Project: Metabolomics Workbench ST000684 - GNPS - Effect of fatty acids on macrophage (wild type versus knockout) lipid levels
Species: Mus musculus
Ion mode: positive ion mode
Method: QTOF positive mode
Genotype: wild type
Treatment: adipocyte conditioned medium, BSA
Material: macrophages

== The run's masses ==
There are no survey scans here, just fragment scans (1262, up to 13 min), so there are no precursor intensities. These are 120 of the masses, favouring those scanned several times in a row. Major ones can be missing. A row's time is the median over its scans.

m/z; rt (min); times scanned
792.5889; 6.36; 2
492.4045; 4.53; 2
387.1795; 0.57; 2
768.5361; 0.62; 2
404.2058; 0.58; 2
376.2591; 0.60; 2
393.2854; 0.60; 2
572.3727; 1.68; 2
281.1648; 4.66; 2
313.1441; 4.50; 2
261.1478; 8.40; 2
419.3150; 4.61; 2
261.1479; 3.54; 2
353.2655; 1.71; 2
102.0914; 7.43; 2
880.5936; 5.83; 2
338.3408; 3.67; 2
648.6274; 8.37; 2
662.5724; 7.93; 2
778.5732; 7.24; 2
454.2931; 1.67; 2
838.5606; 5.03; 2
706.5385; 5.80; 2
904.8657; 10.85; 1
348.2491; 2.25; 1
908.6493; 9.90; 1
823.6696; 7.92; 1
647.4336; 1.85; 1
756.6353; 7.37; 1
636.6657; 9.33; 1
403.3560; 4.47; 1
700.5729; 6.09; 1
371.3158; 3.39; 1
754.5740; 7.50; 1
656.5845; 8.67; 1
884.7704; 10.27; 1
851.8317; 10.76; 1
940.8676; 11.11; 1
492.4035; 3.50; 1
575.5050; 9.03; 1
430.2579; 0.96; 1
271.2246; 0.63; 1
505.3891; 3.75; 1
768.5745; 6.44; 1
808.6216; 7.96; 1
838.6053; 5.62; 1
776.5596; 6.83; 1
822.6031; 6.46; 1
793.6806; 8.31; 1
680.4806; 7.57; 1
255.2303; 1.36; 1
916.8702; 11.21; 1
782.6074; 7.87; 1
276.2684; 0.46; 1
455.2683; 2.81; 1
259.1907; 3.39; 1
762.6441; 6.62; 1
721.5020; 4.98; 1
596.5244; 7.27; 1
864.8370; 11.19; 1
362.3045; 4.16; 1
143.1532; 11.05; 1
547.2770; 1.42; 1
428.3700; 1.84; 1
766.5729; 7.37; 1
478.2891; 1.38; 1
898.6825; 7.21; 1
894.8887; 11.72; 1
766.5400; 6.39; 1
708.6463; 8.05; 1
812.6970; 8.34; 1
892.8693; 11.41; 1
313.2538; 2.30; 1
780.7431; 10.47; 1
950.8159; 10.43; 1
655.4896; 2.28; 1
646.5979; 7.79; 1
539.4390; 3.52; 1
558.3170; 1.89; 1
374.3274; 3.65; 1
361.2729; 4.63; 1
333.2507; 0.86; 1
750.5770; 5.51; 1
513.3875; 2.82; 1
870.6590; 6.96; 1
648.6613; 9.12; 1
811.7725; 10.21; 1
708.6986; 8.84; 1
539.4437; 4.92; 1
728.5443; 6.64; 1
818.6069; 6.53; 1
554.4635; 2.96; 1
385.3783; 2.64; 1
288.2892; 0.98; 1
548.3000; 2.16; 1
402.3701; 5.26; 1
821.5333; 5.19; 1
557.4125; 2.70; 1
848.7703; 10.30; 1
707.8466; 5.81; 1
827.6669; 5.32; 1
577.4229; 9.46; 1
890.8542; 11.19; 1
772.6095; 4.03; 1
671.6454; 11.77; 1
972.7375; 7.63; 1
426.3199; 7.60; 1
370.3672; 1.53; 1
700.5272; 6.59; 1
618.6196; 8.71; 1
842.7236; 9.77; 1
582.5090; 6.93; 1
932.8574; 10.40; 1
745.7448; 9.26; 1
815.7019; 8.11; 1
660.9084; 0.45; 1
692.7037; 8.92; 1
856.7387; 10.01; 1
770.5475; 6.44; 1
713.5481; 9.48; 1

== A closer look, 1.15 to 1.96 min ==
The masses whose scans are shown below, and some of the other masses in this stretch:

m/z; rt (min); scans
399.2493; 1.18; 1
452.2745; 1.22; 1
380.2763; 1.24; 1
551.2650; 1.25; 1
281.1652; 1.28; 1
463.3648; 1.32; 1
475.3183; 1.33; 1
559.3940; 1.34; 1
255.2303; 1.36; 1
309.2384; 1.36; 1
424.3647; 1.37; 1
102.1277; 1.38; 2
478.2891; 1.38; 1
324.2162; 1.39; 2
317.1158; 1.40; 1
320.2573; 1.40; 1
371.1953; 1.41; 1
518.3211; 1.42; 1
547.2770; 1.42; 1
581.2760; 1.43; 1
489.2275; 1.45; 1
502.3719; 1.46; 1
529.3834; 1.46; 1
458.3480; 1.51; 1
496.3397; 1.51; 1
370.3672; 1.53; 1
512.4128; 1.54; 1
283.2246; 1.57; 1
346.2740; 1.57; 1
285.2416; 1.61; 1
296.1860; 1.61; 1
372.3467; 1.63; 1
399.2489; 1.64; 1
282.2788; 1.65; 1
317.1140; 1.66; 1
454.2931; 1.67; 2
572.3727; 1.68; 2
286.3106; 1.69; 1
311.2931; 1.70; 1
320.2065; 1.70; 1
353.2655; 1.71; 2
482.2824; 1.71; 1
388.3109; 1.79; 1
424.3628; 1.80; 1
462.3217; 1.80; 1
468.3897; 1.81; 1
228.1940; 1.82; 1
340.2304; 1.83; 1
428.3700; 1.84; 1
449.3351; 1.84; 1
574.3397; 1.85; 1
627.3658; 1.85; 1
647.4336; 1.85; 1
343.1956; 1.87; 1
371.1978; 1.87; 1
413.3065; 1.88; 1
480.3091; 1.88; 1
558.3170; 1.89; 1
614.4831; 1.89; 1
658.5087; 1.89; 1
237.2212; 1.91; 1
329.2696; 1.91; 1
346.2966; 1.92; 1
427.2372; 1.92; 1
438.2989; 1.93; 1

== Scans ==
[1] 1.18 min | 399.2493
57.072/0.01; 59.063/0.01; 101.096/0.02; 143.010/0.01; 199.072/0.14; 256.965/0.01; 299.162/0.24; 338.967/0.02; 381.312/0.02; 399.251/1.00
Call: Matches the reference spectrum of Tri(butoxyethyl)phosphate. Formula C18H39O7P, ion [M+H]+, structure O(CCCC)CCOP(=O)(OCCOCCCC)OCCOCCCC. The spectrum does not separate it from CCCCOC(C)OP(=O)(OC(C)OCCCC)OC(C)OCCCC.
Peaks: 399.251: precursor | 299.162: C12H28O6P+ | 199.072: C6H16O5P+ | 143.010: C2H8O5P+ | 101.096: C6H13O+

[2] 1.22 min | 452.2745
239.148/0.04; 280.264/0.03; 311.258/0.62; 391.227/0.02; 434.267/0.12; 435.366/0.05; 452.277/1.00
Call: A weak lead: LPE 16:1, C21H42NO7P, [M+H]+. (p = 0.50).
Peaks: 452.277: precursor | 434.267: C21H41NO6P+ | 311.258: C19H35O3+ | 280.264: C18H34NO+

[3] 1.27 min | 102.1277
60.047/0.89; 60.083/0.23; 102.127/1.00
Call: Tentative composition C6H16N+.

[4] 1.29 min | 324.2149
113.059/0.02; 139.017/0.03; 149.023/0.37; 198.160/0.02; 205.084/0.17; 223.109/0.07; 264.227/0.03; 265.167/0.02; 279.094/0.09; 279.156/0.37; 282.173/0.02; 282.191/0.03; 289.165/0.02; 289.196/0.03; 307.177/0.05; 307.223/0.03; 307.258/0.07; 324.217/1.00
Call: Tentative composition C18H30NO4+. A better scan would help confirm this.

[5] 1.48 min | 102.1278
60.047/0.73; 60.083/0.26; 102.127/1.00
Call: Tentative composition C6H16N+.

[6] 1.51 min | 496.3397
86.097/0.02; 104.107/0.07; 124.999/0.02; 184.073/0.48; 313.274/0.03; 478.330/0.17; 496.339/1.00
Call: LPC 16:0, C24H50NO7P, [M+H]+; lysophosphatidylcholine by its class-specific fragments.
Peaks: 496.339: precursor | 478.330: C24H49NO6P+ | 313.274: C19H37O3+ | 184.073: C5H15NO4P+ | 124.999: C2H6O4P+ | 104.107: C5H14NO+

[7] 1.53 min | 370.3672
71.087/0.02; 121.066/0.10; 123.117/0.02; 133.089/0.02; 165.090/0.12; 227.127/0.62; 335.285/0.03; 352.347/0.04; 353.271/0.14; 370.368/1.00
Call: Tentative composition C23H48NO2+.

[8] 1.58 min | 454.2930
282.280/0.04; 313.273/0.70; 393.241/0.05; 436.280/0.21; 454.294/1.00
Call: Level 3: LPE 16:0 | C21H44NO7P | [M+H]+.
Peaks: 454.294: precursor | 436.280: C21H43NO6P+ | 393.241: C19H38O6P+ | 313.273: C19H37O3+ | 282.280: C18H36NO+

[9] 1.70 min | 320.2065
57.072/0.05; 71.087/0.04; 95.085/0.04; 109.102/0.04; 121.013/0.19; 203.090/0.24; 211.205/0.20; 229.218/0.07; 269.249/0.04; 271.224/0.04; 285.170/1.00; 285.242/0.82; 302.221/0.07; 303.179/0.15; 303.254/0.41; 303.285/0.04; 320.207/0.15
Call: Tentative composition C15H30NO6+. The call may need more than this one scan. (p = 0.69).
Peaks: 320.207: precursor | 303.179: C15H27O6+ | 285.170: C15H25O5+ | 211.205: C14H27O+ | 203.090: C9H15O5+ | 121.013: C3H5O5+ | 95.085: C7H11+

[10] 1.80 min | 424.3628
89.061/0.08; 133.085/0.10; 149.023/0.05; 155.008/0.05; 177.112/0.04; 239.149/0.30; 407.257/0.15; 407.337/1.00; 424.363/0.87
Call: Likely Laureth-5, CCCCCCCCCCCCOCCOCCOCCOCCOCCO or a close isomer (C22H46O6, [M+NH4]+). (p = 0.77). Likely class: Organooxygen compounds.
Peaks: 424.363: precursor | 407.337: C22H47O6+ | 239.149: C10H23O6+

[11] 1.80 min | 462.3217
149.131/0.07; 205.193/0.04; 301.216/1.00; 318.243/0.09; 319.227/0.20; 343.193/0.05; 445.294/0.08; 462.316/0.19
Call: Ion formula C27H44NO5+; adduct and structure open. (p = 0.99).
Peaks: 462.316: precursor | 445.294: C27H41O5+ | 319.227: C20H31O3+ | 318.243: C20H32NO2+ | 301.216: C20H29O2+

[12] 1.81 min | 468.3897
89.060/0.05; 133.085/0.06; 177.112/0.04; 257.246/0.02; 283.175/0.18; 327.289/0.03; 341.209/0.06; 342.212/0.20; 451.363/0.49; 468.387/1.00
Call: C24H54NO7+; most likely C24H50O7 as [M+NH4]+. No structure assigned. (p = 0.91). Likely class: Organooxygen compounds.
Candidates for C24H50O7 [M+NH4]+, with the chance of each: 33% Hexaethylene glycol monododecyl ether, CCCCCCCCCCCCOCCOCCOCCOCCOCCOCCO | 4% CCCCCCCCCCC(C)OCCOCCOCCOCCOCCOCCO (in silico) | 3% CCCCCCCC(CCCC)OCCOCCOCCOCCOCCOCCO | 60% other
Peaks: 468.387: precursor | 451.363: C24H51O7+ | 283.175: C12H27O7+

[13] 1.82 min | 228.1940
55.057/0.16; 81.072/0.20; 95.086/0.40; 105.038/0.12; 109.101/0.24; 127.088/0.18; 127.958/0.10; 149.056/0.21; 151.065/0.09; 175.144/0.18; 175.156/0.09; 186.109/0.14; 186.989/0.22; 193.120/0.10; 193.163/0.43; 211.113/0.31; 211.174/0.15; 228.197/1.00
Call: By mass alone: 109.101 C8H13+.

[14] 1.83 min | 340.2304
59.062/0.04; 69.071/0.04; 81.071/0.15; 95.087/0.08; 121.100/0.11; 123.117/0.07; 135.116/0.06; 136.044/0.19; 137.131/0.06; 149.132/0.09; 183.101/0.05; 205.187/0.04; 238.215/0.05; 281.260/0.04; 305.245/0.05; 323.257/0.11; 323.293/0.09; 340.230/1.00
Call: Tentative composition C19H34NO2S+. A better scan would help confirm this.

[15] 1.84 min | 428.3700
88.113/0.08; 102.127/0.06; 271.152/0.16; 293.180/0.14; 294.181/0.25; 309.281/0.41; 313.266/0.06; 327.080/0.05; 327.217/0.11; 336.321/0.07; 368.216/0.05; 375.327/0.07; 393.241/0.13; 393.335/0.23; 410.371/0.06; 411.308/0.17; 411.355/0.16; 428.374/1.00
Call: By mass alone: 102.127 C6H16N+.

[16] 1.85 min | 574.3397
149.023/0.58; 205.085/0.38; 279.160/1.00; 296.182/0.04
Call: Tentative composition C32H48NO8+. This ion alone may not settle the call. (p = 0.66).
Peaks: 279.160: C16H23O4+ | 205.085: C12H13O3+ | 149.023: C8H5O3+

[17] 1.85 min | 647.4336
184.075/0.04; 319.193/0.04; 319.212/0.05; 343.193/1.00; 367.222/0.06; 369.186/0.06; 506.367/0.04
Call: Not annotated.

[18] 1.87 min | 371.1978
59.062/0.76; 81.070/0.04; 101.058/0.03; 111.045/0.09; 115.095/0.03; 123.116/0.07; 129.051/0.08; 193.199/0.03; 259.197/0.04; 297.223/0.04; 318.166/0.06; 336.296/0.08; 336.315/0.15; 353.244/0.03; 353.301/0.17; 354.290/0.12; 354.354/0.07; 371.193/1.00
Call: By mass alone: 123.116 C9H15+, 81.070 C6H9+.

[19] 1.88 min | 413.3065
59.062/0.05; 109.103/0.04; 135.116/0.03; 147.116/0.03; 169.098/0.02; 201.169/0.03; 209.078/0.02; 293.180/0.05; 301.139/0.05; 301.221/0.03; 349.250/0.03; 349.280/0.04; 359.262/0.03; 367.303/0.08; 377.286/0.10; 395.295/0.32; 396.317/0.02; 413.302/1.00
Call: Tentative composition C27H41O3+. (p = 0.84). Likely class: Steroids and steroid derivatives.
Candidates for C27H40O3 [M+H]+, with the chance of each: 35% Calcipotriol, C=C1C(=CC=C2CCCC3(C)C2CCC3C(C)C=CC(O)C2CC2)CC(O)CC1O | 7% CC1=C(C=CC2=CCCC3(C)C2CCC3C(C)C=CC(O)C2CC2)CC(O)CC1O | 4% C=C1C(=CC=C2CCCC3(C)C2CCC3C(C)CCC(=O)C=CC)CC(O)CC1O | 54% other
Peaks: 413.302: precursor | 395.295: C27H39O2+ | 377.286: C27H37O+ | 349.250: C25H33O+ | 147.116: C11H15+ | 135.116: C10H15+

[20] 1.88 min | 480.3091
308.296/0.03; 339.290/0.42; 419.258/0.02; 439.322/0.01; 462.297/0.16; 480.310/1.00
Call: Lipid: LPE 18:1 (C23H46NO7P, [M+H]+).
Peaks: 480.310: precursor | 462.297: C23H45NO6P+ | 339.290: C21H39O3+

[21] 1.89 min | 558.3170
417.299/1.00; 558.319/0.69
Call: Ion formula C28H49NO8P+; adduct and structure open. (p = 0.97).
Peaks: 558.319: precursor | 417.299: C26H41O4+

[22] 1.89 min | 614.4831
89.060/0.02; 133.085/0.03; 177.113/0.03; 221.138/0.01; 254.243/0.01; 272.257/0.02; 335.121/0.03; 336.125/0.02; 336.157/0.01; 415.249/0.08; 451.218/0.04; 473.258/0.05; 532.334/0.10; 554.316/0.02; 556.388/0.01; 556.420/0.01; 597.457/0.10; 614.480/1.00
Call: Tentative composition C31H68NO10+. A better scan would help confirm this.

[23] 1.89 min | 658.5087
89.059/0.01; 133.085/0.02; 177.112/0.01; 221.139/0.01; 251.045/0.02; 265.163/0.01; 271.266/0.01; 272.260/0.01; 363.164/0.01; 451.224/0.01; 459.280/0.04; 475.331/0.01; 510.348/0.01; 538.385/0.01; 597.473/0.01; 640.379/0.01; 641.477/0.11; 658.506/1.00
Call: Tentative composition C33H72NO11+. A better scan would help confirm this.

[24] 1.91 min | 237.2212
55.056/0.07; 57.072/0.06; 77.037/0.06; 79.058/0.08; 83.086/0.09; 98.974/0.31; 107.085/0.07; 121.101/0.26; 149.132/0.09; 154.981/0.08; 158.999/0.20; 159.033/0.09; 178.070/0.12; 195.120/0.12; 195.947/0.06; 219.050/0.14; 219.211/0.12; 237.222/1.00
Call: Ion formula C16H29O+; adduct and structure open. May be an in-source fragment.

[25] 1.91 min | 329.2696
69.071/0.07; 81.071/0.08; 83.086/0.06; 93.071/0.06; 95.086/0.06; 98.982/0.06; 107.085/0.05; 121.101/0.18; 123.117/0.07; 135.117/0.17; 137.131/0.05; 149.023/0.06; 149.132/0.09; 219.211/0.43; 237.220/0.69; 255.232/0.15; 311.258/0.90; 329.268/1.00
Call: Ion formula C19H37O4+; adduct and structure open. (p = 1.00).
Peaks: 329.268: precursor | 311.258: C19H35O3+ | 255.232: C16H31O2+ | 237.220: C16H29O+ | 219.211: C16H27+ | 149.132: C11H17+ | 137.131: C10H17+ | 135.117: C10H15+ | 123.117: C9H15+ | 121.101: C9H13+ | 107.085: C8H11+ | 95.086: C7H11+ | 93.071: C7H9+ | 83.086: C6H11+

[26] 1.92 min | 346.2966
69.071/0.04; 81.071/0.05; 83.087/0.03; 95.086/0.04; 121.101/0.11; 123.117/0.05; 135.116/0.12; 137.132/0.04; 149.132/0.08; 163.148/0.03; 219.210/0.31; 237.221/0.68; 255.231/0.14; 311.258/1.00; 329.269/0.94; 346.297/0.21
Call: C19H40NO4+; most likely C19H36O4 as [M+NH4]+. No structure assigned. (p = 0.98).
Peaks: 346.297: precursor | 329.269: C19H37O4+ | 311.258: C19H35O3+ | 255.231: C16H31O2+ | 237.221: C16H29O+ | 219.210: C16H27+ | 149.132: C11H17+ | 135.116: C10H15+ | 123.117: C9H15+ | 121.101: C9H13+ | 95.086: C7H11+ | 81.071: C6H9+

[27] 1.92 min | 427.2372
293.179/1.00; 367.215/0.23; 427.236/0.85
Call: Mass differences fit C2H4O2 to 367.215. Tentative formulas, best first: C28H31N2O2+, score 0.30.

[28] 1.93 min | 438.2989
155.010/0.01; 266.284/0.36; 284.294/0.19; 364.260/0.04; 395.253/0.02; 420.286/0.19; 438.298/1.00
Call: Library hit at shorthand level: LPE O-16:1 | C21H44NO6P | [M+H]+.
Peaks: 438.298: precursor | 420.286: C21H43NO5P+ | 364.260: C18H39NO4P+ | 284.294: C18H38NO+ | 266.284: C18H36N+ | 155.010: C3H8O5P+

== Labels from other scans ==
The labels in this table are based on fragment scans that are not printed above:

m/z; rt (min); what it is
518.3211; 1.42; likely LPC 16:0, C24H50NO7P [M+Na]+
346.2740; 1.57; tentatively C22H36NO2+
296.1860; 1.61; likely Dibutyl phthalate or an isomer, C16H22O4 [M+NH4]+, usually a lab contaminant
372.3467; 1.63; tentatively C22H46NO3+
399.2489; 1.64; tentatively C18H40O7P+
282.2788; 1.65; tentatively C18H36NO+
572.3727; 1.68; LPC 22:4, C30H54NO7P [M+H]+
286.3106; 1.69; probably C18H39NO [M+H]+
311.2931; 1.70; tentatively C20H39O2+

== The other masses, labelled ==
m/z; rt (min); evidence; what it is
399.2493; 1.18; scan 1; putatively Tri(butoxyethyl)phosphate or an isomer, C18H39O7P [M+H]+, usually a lab contaminant
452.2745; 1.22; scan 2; tentatively LPE 16:1, C21H42NO7P [M+H]+
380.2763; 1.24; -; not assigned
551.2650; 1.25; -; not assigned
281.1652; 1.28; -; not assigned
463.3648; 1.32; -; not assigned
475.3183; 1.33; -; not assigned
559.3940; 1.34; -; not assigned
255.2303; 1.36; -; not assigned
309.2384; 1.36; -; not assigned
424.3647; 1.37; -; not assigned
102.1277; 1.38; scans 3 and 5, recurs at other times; tentatively C6H16N+ (perhaps background, or a peak's tail)
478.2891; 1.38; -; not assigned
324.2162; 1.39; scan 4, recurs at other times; tentatively C18H30NO4+ (perhaps background, or a peak's tail)
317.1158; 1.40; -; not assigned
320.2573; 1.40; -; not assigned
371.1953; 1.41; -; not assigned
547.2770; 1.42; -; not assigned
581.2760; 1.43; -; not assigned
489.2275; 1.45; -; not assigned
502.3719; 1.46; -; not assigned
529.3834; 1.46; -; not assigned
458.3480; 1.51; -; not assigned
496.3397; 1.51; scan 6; LPC 16:0, C24H50NO7P [M+H]+
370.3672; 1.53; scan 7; tentatively C23H48NO2+
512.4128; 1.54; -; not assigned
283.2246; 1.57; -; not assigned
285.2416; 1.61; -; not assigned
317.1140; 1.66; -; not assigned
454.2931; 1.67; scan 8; LPE 16:0, C21H44NO7P [M+H]+
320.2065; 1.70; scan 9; tentatively C15H30NO6+
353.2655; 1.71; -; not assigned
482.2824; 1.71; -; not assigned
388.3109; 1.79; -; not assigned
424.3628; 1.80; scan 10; likely Laureth-5 or an isomer, C22H46O6 [M+NH4]+, usually a lab contaminant
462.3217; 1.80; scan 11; C27H44NO5+
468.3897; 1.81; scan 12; probably C24H50O7 [M+NH4]+
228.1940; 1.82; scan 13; not assigned
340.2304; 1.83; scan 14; tentatively C19H34NO2S+
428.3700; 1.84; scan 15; not assigned
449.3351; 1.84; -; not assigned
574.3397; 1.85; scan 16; tentatively C32H48NO8+
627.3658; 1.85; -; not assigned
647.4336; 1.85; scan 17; not assigned
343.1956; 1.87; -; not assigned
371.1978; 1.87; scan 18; not assigned
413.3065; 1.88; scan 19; tentatively C27H41O3+
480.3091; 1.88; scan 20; LPE 18:1, C23H46NO7P [M+H]+
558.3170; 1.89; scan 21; C28H49NO8P+
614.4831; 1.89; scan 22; tentatively C31H68NO10+
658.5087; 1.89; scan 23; tentatively C33H72NO11+
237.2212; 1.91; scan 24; probably C16H29O+
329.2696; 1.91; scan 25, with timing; probably [M+H]+ of the molecule that gives 346.2966 (C19H36O4)
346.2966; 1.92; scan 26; probably C19H36O4 [M+NH4]+
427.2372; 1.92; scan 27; not assigned
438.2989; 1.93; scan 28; putatively LPE O-16:1, C21H44NO6P [M+H]+

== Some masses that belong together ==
- At 1.92 min, 2 masses probably come from one molecule, C19H36O4: 346.2966 [M+NH4]+ and 329.2696 [M+H]+.